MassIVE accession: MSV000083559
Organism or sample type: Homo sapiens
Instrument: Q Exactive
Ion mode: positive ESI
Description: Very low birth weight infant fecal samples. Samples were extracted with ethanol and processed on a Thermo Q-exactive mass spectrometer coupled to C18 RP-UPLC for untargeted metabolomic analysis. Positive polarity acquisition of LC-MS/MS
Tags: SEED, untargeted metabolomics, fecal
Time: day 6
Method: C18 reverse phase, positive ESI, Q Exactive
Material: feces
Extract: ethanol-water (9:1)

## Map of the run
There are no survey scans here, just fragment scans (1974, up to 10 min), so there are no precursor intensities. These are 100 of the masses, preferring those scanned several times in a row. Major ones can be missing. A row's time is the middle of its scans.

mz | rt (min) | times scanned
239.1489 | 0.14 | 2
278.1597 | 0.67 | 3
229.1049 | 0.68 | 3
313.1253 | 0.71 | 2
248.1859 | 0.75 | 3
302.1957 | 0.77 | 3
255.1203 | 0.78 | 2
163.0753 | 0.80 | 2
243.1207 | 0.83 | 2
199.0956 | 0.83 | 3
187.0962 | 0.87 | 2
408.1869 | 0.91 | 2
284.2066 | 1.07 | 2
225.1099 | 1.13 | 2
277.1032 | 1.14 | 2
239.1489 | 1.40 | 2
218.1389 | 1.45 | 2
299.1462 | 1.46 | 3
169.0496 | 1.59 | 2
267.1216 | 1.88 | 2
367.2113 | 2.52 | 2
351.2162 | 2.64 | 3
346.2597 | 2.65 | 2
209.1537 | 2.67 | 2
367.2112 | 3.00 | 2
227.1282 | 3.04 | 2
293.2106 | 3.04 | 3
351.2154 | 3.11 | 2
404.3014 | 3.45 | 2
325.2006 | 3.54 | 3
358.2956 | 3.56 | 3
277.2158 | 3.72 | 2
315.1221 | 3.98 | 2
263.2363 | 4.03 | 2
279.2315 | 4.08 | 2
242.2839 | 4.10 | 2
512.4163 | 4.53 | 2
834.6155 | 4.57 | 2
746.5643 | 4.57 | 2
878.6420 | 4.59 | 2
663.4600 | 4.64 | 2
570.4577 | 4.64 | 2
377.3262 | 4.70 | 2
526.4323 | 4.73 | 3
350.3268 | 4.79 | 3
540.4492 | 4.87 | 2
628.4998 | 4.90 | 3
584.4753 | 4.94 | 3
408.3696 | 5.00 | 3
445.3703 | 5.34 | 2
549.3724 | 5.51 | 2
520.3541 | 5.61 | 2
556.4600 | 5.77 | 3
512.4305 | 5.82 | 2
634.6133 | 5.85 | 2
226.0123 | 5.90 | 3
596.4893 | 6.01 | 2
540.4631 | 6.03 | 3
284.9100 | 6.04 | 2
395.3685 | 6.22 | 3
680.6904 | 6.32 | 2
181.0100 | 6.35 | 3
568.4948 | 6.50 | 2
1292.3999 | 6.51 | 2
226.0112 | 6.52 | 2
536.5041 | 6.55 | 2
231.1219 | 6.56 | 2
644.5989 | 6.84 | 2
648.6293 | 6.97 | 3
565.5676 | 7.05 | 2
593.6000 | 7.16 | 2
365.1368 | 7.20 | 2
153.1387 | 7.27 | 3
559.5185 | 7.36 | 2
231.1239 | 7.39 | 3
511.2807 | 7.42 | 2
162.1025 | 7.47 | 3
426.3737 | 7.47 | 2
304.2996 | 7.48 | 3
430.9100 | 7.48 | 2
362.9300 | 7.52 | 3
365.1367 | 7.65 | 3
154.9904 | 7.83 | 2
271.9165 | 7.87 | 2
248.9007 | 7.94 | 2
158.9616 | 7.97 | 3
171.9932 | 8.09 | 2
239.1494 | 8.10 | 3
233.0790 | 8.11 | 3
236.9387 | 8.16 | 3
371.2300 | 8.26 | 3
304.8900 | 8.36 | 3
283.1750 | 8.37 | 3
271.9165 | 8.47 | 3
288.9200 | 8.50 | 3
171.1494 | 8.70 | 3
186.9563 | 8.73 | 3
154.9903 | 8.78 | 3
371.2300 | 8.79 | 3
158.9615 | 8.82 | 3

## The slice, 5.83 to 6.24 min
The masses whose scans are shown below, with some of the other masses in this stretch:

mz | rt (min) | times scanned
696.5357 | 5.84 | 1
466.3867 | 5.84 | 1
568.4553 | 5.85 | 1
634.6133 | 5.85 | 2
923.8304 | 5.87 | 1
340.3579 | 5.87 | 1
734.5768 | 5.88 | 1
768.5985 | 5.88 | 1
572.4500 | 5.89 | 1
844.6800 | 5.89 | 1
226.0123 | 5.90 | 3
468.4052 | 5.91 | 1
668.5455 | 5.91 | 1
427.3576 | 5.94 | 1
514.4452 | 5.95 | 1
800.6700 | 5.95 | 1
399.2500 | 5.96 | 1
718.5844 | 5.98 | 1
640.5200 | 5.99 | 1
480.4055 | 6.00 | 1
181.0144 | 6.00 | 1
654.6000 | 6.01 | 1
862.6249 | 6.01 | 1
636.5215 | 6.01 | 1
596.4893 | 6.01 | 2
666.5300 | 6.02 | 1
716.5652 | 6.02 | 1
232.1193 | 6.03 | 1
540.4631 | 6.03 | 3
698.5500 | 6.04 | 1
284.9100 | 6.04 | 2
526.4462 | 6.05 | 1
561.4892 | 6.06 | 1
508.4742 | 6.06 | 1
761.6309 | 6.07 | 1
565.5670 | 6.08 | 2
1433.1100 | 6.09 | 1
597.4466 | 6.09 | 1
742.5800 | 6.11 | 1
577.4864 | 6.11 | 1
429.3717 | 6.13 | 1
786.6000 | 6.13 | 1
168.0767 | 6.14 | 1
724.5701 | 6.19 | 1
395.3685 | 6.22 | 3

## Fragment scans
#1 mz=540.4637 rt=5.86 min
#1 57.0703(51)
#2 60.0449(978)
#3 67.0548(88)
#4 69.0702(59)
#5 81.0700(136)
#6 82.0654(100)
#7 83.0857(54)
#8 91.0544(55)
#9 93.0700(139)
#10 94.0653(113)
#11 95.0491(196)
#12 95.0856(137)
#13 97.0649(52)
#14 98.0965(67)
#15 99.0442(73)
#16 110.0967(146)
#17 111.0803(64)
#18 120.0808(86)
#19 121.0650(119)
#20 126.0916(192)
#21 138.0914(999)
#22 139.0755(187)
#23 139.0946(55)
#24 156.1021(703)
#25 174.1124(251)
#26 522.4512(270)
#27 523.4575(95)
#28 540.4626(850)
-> Tentative composition C32H62NO5+. This ion alone may not settle the call.
Annotated peaks: 540.4626 C32H62NO5+ precursor; 522.4512 C32H60NO4+ loss of H2O; 174.1124 C8H16NO3+; 156.1021 C8H14NO2+; 139.0755 C8H11O2+; 121.0650 C8H9O+; 111.0803 C7H11O+; 99.0442 C5H7O2+; 97.0649 C6H9O+; 95.0856 C7H11+; 95.0491 C6H7O+; 93.0700 C7H9+; 91.0544 C7H7+; 83.0857 C6H11+; 81.0700 C6H9+; 69.0702 C5H9+; 67.0548 C5H7+; 57.0703 C4H9+

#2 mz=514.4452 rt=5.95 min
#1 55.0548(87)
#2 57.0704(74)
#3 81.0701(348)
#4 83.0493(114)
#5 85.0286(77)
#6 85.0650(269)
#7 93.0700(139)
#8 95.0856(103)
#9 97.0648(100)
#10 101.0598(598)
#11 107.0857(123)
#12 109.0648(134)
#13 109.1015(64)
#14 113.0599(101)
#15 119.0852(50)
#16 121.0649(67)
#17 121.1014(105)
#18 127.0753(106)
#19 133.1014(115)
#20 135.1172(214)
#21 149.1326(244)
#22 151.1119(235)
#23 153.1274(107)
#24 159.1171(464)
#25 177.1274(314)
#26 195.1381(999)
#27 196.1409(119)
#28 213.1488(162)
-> Candidate ion formulas, none certain: C30H60NO5+, score 0.73. The first would be C30H56O5 as [M+NH4]+. If C30H60NO5+: assigned ions: 213.1488 C12H21O3+, 195.1381 C12H19O2+, 177.1274 C12H17O+, 159.1171 C12H15+, 153.1274 C10H17O+, 151.1119 C10H15O+, 149.1326 C11H17+, 135.1172 C10H15+, 133.1014 C10H13+, 127.0753 C7H11O2+, 121.1014 C9H13+, 121.0649 C8H9O+, 119.0852 C9H11+, 113.0599 C6H9O2+, 109.1015 C8H13+, 109.0648 C7H9O+, 107.0857 C8H11+, 101.0598 C5H9O2+, 97.0648 C6H9O+, 95.0856 C7H11+, 93.0700 C7H9+, 85.0650 C5H9O+, 85.0286 C4H5O2+, 83.0493 C5H7O+, 81.0701 C6H9+, 57.0704 C4H9+, 55.0548 C4H7+.

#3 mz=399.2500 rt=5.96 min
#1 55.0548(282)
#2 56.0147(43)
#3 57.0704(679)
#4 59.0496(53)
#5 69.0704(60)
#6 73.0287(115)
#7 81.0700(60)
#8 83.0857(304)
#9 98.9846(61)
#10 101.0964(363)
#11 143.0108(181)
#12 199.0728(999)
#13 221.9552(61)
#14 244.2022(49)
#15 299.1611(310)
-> C18H39O7P, seen as [M+H]+; assigned to Tri(butoxyethyl)phosphate, CCCCOCCOP(=O)(OCCOCCCC)OCCOCCCC. Class: Organic phosphoric acids and derivatives.
Structure candidates for C18H39O7P [M+H]+, most likely first: Tri(butoxyethyl)phosphate, CCCCOCCOP(=O)(OCCOCCCC)OCCOCCCC: 96%; something else: 4%
Annotated peaks: 299.1611 C12H28O6P+ (*OP(=O)(OCCOCCCC)OCCOCCCC); 199.0728 C6H16O5P+; 143.0108 C2H8O5P+; 101.0964 C6H13O+ (*CCOCCCC); 98.9846 H4O4P+; 83.0857 C6H11+; 81.0700 C6H9+; 73.0287 C3H5O2+; 69.0704 C5H9+; 59.0496 C3H7O+; 57.0704 C4H9+ (*CCCC); 55.0548 C4H7+

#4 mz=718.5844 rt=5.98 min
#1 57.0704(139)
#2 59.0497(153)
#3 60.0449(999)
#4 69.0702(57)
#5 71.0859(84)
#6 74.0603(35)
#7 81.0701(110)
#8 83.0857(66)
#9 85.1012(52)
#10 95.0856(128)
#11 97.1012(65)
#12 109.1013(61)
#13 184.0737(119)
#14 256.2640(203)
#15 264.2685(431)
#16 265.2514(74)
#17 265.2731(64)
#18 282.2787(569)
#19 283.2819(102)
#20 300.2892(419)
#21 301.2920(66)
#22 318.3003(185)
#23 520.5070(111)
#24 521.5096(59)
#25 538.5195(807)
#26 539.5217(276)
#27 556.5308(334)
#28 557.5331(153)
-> Ion C40H80NO9+, likely [M+H]+ of C40H79NO9; structure open.
Annotated peaks: 556.5308 C34H70NO4+; 538.5195 C34H68NO3+; 521.5096 C38H65+; 520.5070 C34H66NO2+; 318.3003 C18H40NO3+; 300.2892 C18H38NO2+; 282.2787 C18H36NO+; 265.2514 C18H33O+; 264.2685 C18H34N+; 256.2640 C16H34NO+; 109.1013 C8H13+; 97.1012 C7H13+; 95.0856 C7H11+; 85.1012 C6H13+; 83.0857 C6H11+; 81.0701 C6H9+; 71.0859 C5H11+; 69.0702 C5H9+; 60.0449 C2H6NO+; 59.0497 C3H7O+; 57.0704 C4H9+

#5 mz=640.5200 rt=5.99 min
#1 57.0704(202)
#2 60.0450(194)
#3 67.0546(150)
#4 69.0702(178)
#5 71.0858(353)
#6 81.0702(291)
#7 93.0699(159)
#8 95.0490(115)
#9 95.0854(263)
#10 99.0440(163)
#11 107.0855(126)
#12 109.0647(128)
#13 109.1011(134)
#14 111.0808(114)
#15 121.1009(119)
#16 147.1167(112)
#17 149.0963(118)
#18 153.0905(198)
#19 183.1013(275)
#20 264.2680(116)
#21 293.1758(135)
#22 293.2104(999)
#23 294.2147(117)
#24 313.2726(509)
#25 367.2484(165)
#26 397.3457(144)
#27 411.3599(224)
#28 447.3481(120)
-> By mass alone: 147.1167 C11H15+, 121.1009 C9H13+, 111.0808 C7H11O+, 109.1011 C8H13+, 107.0855 C8H11+, 95.0854 C7H11+, 93.0699 C7H9+, 81.0702 C6H9+, 71.0858 C5H11+, 69.0702 C5H9+, 67.0546 C5H7+, 60.0450 C2H6NO+, 57.0704 C4H9+.

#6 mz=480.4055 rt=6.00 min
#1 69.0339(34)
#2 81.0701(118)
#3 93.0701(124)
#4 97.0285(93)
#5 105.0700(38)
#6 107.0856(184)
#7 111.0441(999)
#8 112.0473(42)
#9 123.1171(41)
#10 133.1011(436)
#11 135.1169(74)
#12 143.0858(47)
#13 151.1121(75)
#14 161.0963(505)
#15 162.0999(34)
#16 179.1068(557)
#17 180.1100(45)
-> Ion C29H54NO4+, likely [M+NH4]+ of C29H50O4; structure open.
Annotated peaks: 179.1068 C11H15O2+; 161.0963 C11H13O+; 151.1121 C10H15O+; 143.0858 C11H11+; 135.1169 C10H15+; 133.1011 C10H13+; 123.1171 C9H15+; 111.0441 C6H7O2+; 107.0856 C8H11+; 97.0285 C5H5O2+; 93.0701 C7H9+; 81.0701 C6H9+

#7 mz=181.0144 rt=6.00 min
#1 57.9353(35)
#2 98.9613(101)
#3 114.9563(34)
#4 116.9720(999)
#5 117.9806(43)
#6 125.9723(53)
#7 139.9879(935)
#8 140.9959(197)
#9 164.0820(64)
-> Reads as inorganic or metal-containing ion.

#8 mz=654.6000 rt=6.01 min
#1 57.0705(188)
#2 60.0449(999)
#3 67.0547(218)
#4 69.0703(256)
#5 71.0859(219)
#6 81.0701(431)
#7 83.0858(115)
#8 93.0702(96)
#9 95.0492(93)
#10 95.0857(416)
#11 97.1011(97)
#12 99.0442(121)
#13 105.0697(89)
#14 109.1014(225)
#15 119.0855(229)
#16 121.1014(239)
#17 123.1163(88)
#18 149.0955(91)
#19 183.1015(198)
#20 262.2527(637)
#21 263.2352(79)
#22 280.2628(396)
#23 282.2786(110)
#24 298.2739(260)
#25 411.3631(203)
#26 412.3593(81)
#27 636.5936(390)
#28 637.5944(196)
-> Ion C40H80NO5+, likely [M+H]+ of C40H79NO5; structure open. Class: Sphingolipids.
Annotated peaks: 636.5936 C40H78NO4+ loss of H2O; 298.2739 C18H36NO2+; 282.2786 C18H36NO+; 280.2628 C18H34NO+; 262.2527 C18H32N+; 183.1015 C10H15O3+; 149.0955 C10H13O+; 123.1163 C9H15+; 121.1014 C9H13+; 119.0855 C9H11+; 109.1014 C8H13+; 105.0697 C8H9+; 99.0442 C5H7O2+; 97.1011 C7H13+; 95.0857 C7H11+; 95.0492 C6H7O+; 93.0702 C7H9+; 83.0858 C6H11+; 81.0701 C6H9+; 71.0859 C5H11+; 69.0703 C5H9+; 67.0547 C5H7+; 60.0449 C2H6NO+; 57.0705 C4H9+

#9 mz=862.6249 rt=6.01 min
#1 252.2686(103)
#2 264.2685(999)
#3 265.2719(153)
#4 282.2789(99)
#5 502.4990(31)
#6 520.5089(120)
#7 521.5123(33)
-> Hex2Cer 18:1;O2/16:0, C46H87NO13, [M+H]+ (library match). Double-bond positions are not determined. (dihexosylceramide).
Annotated peaks: 520.5089 C34H66NO2+; 502.4990 C34H64NO+; 282.2789 C18H36NO+; 264.2685 C18H34N+; 252.2686 C17H34N+

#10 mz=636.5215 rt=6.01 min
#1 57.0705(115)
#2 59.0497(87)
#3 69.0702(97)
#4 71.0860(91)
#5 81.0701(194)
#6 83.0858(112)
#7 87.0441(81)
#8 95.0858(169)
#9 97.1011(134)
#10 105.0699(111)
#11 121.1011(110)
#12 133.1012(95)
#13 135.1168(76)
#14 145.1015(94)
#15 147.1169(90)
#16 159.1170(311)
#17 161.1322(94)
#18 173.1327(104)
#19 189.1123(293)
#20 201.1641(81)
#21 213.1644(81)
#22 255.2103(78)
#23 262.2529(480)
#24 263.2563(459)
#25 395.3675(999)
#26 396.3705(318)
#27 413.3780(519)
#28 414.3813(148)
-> Tentative composition C38H70NO6+.
Annotated peaks: 413.3780 C29H49O+; 262.2529 C18H32N+; 255.2103 C19H27+; 213.1644 C16H21+; 201.1641 C15H21+; 189.1123 C9H17O4+; 173.1327 C13H17+; 161.1322 C12H17+; 159.1170 C12H15+; 147.1169 C11H15+; 145.1015 C11H13+; 135.1168 C10H15+; 133.1012 C10H13+; 121.1011 C9H13+; 105.0699 C8H9+; 97.1011 C7H13+; 95.0858 C7H11+; 87.0441 C4H7O2+; 83.0858 C6H11+; 81.0701 C6H9+; 71.0860 C5H11+; 69.0702 C5H9+; 59.0497 C3H7O+; 57.0705 C4H9+

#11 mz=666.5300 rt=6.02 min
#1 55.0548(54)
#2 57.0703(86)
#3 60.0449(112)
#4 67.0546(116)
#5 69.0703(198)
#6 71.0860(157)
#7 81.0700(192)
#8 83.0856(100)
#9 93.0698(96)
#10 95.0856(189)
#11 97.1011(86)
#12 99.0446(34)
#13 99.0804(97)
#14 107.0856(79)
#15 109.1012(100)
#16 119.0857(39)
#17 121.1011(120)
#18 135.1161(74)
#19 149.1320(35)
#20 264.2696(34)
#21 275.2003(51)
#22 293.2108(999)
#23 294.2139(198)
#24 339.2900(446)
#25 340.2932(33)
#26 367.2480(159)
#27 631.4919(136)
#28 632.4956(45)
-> Tentative composition C39H72NO7+.
Annotated peaks: 631.4919 C39H67O6+ loss of H2O + NH3; 367.2480 C21H35O5+; 339.2900 C21H39O3+; 293.2108 C18H29O3+; 275.2003 C18H27O2+; 135.1161 C10H15+; 121.1011 C9H13+; 109.1012 C8H13+; 107.0856 C8H11+; 99.0804 C6H11O+; 97.1011 C7H13+; 95.0856 C7H11+; 93.0698 C7H9+; 83.0856 C6H11+; 81.0700 C6H9+; 71.0860 C5H11+; 69.0703 C5H9+; 67.0546 C5H7+; 57.0703 C4H9+; 55.0548 C4H7+

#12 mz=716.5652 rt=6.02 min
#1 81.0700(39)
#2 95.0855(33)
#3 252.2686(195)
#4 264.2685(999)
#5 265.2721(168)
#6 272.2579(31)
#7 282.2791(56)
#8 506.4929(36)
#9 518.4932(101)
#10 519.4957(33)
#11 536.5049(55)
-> Probably HexCer 34:1;O3, C40H77NO9, as [M+H]+.
Annotated peaks: 536.5049 C34H66NO3+; 518.4932 C34H64NO2+; 282.2791 C18H36NO+; 264.2685 C18H34N+; 252.2686 C17H34N+

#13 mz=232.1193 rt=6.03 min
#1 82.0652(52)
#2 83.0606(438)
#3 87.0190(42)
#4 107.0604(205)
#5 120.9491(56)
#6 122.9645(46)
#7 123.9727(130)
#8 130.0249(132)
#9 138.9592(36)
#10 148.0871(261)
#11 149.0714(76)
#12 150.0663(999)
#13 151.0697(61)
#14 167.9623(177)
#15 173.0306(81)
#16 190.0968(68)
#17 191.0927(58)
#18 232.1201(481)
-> Ion C11H14N5O+, likely [M+H]+ of C11H13N5O; structure open.
Annotated peaks: 232.1201 C11H14N5O+ precursor; 191.0927 C9H11N4O+ loss of C2H3N; 190.0968 C10H12N3O+ loss of CH2N2; 150.0663 C7H8N3O+ loss of C4H6N2; 149.0714 C8H9N2O+ loss of C3H5N3; 148.0871 C8H10N3+ loss of C3H4N2O; 107.0604 C6H7N2+; 83.0606 C4H7N2+; 82.0652 C5H8N+

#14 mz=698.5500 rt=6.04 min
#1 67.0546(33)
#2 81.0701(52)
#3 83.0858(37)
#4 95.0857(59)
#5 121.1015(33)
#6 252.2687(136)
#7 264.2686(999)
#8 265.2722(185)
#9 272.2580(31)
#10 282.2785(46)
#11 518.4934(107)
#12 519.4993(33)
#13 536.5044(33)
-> Candidate ion formulas, none certain: C40H77NO6P+, score 0.27. By mass alone: 95.0857 C7H11+, 81.0701 C6H9+.

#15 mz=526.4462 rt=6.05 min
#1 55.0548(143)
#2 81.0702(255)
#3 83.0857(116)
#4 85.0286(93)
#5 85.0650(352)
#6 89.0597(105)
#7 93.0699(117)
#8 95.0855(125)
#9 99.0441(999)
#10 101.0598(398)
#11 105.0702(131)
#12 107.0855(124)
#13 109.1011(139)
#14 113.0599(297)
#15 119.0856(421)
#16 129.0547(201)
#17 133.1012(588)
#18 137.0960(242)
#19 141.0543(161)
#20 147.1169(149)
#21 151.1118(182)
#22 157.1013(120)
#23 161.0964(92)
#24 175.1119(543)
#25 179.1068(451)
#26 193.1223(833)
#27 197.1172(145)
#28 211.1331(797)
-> Candidate ion formulas, none certain: C31H60NO5+, score 0.80. If C31H60NO5+: fragments: 211.1331 C12H19O3+, 197.1172 C11H17O3+, 193.1223 C12H17O2+, 179.1068 C11H15O2+, 175.1119 C12H15O+, 161.0964 C11H13O+, 157.1013 C12H13+, 151.1118 C10H15O+, 147.1169 C11H15+, 141.0543 C7H9O3+, 137.0960 C9H13O+, 133.1012 C10H13+, 129.0547 C6H9O3+, 119.0856 C9H11+, 113.0599 C6H9O2+, 109.1011 C8H13+, 107.0855 C8H11+, 105.0702 C8H9+, 101.0598 C5H9O2+, 99.0441 C5H7O2+, 95.0855 C7H11+, 93.0699 C7H9+, 85.0650 C5H9O+, 85.0286 C4H5O2+, 83.0857 C6H11+, 81.0702 C6H9+, 55.0548 C4H7+.

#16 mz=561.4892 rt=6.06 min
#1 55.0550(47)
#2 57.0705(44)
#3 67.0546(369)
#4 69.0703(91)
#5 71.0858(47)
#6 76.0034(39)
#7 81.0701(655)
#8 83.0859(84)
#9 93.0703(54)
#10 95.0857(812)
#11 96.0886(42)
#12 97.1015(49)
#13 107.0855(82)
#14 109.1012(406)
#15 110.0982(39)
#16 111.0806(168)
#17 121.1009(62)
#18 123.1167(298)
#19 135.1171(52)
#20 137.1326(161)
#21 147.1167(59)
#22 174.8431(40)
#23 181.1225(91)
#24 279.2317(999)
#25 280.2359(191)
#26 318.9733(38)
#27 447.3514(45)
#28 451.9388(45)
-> Composition C36H65O4+; not identified further. Class: Fatty Acyls.
Annotated peaks: 279.2317 C18H31O2+; 181.1225 C11H17O2+; 147.1167 C11H15+; 137.1326 C10H17+; 135.1171 C10H15+; 123.1167 C9H15+; 121.1009 C9H13+; 111.0806 C7H11O+; 109.1012 C8H13+; 107.0855 C8H11+; 97.1015 C7H13+; 95.0857 C7H11+; 93.0703 C7H9+; 83.0859 C6H11+; 81.0701 C6H9+; 71.0858 C5H11+; 69.0703 C5H9+; 67.0546 C5H7+; 57.0705 C4H9+; 55.0550 C4H7+

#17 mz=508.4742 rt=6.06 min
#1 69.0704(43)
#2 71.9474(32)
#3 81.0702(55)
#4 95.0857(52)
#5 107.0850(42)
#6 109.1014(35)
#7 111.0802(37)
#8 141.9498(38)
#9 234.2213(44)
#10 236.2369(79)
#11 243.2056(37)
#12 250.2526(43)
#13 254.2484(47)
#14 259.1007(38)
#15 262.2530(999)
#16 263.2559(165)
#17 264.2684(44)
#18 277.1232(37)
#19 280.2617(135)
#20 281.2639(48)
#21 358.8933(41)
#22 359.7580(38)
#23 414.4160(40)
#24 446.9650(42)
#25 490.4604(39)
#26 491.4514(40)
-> Tentatively the lipid Cer 32:2;O2 (C32H61NO3, [M+H]+).
Annotated peaks: 264.2684 C18H34N+; 262.2530 C18H32N+; 254.2484 C16H32NO+; 250.2526 C17H32N+; 236.2369 C16H30N+; 234.2213 C16H28N+; 107.0850 C8H11+; 95.0857 C7H11+; 81.0702 C6H9+; 69.0704 C5H9+

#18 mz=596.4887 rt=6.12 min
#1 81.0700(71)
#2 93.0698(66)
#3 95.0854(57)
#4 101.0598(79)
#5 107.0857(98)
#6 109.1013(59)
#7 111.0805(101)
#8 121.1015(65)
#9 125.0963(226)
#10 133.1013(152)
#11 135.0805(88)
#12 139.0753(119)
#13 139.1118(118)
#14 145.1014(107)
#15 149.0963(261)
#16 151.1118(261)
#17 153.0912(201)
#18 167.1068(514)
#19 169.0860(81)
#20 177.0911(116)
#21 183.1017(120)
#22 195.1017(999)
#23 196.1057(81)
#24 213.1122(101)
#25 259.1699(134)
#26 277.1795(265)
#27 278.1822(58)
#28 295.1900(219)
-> Ion C35H66NO6+, likely [M+NH4]+ of C35H62O6; structure open.
Annotated peaks: 295.1900 C17H27O4+; 277.1795 C17H25O3+; 259.1699 C17H23O2+; 213.1122 C11H17O4+; 195.1017 C11H15O3+; 183.1017 C10H15O3+; 177.0911 C11H13O2+; 169.0860 C9H13O3+; 167.1068 C10H15O2+; 153.0912 C9H13O2+; 151.1118 C10H15O+; 149.0963 C10H13O+; 145.1014 C11H13+; 139.1118 C9H15O+; 139.0753 C8H11O2+; 135.0805 C9H11O+; 133.1013 C10H13+; 125.0963 C8H13O+; 121.1015 C9H13+; 111.0805 C7H11O+; 109.1013 C8H13+; 107.0857 C8H11+; 101.0598 C5H9O2+; 95.0854 C7H11+; 93.0698 C7H9+; 81.0700 C6H9+

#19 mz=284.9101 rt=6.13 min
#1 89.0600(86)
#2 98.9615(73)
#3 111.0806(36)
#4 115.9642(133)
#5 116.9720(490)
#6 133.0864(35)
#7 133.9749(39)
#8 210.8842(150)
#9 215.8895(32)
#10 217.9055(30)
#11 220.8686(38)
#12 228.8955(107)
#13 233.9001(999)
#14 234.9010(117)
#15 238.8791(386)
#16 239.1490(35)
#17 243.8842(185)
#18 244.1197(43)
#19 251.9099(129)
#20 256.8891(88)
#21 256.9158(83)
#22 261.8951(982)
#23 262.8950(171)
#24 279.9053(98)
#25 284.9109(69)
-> Reads as inorganic or metal-containing ion.

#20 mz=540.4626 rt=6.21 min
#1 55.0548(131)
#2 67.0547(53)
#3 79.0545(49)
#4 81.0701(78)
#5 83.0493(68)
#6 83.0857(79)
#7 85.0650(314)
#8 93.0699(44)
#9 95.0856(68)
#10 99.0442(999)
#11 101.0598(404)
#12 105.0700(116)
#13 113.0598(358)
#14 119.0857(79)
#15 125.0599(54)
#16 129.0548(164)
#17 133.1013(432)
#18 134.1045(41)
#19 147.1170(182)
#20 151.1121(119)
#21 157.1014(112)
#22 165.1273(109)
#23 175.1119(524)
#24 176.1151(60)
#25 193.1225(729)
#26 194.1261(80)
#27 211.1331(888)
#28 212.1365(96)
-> Tentative composition C32H62NO5+.
Annotated peaks: 211.1331 C12H19O3+; 193.1225 C12H17O2+; 175.1119 C12H15O+; 165.1273 C11H17O+; 157.1014 C12H13+; 151.1121 C10H15O+; 147.1170 C11H15+; 133.1013 C10H13+; 129.0548 C6H9O3+; 125.0599 C7H9O2+; 119.0857 C9H11+; 113.0598 C6H9O2+; 105.0700 C8H9+; 101.0598 C5H9O2+; 99.0442 C5H7O2+; 95.0856 C7H11+; 93.0699 C7H9+; 85.0650 C5H9O+; 83.0857 C6H11+; 83.0493 C5H7O+; 81.0701 C6H9+; 79.0545 C6H7+; 67.0547 C5H7+; 55.0548 C4H7+

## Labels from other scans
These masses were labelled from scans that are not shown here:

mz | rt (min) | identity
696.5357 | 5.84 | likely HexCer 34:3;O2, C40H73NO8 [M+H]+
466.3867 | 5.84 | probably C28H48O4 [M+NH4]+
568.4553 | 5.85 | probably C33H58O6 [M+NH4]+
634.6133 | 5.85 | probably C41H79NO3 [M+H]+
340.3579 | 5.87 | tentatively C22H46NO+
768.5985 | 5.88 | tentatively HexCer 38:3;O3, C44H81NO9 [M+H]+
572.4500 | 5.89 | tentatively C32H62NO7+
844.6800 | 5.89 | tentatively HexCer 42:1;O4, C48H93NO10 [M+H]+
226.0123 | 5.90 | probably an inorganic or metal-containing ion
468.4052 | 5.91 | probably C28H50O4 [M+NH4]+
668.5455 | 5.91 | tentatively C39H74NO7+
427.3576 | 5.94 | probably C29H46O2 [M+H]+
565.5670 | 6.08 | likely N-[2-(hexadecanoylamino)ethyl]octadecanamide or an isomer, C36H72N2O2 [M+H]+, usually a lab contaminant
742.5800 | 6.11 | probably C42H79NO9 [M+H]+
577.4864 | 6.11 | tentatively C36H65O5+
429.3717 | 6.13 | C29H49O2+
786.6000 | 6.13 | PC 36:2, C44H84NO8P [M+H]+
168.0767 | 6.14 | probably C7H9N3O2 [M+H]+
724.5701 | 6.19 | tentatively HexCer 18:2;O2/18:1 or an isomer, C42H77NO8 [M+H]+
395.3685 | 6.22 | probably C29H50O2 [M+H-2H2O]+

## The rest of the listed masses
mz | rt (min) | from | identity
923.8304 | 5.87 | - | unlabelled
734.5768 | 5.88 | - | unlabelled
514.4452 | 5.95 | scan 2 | unlabelled
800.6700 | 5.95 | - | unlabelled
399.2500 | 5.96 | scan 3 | Tri(butoxyethyl)phosphate, C18H39O7P [M+H]+, usually a lab contaminant
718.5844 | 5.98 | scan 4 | probably C40H79NO9 [M+H]+
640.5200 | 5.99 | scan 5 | unlabelled
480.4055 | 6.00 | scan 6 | probably C29H50O4 [M+NH4]+
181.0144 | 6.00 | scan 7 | probably an inorganic or metal-containing ion
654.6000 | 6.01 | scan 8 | probably C40H79NO5 [M+H]+
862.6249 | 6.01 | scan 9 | putatively Hex2Cer 18:1;O2/16:0, C46H87NO13 [M+H]+
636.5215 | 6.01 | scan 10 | tentatively C38H70NO6+
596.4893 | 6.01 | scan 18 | probably C35H62O6 [M+NH4]+
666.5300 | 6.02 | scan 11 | tentatively C39H72NO7+
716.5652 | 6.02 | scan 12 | likely HexCer 34:1;O3, C40H77NO9 [M+H]+
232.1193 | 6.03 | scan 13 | probably C11H13N5O [M+H]+
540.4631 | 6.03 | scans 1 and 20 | tentatively C32H62NO5+
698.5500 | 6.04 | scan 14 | unlabelled
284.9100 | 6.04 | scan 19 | probably an inorganic or metal-containing ion
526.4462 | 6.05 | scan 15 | unlabelled
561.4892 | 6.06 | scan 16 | C36H65O4+
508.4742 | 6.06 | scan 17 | tentatively Cer 32:2;O2, C32H61NO3 [M+H]+
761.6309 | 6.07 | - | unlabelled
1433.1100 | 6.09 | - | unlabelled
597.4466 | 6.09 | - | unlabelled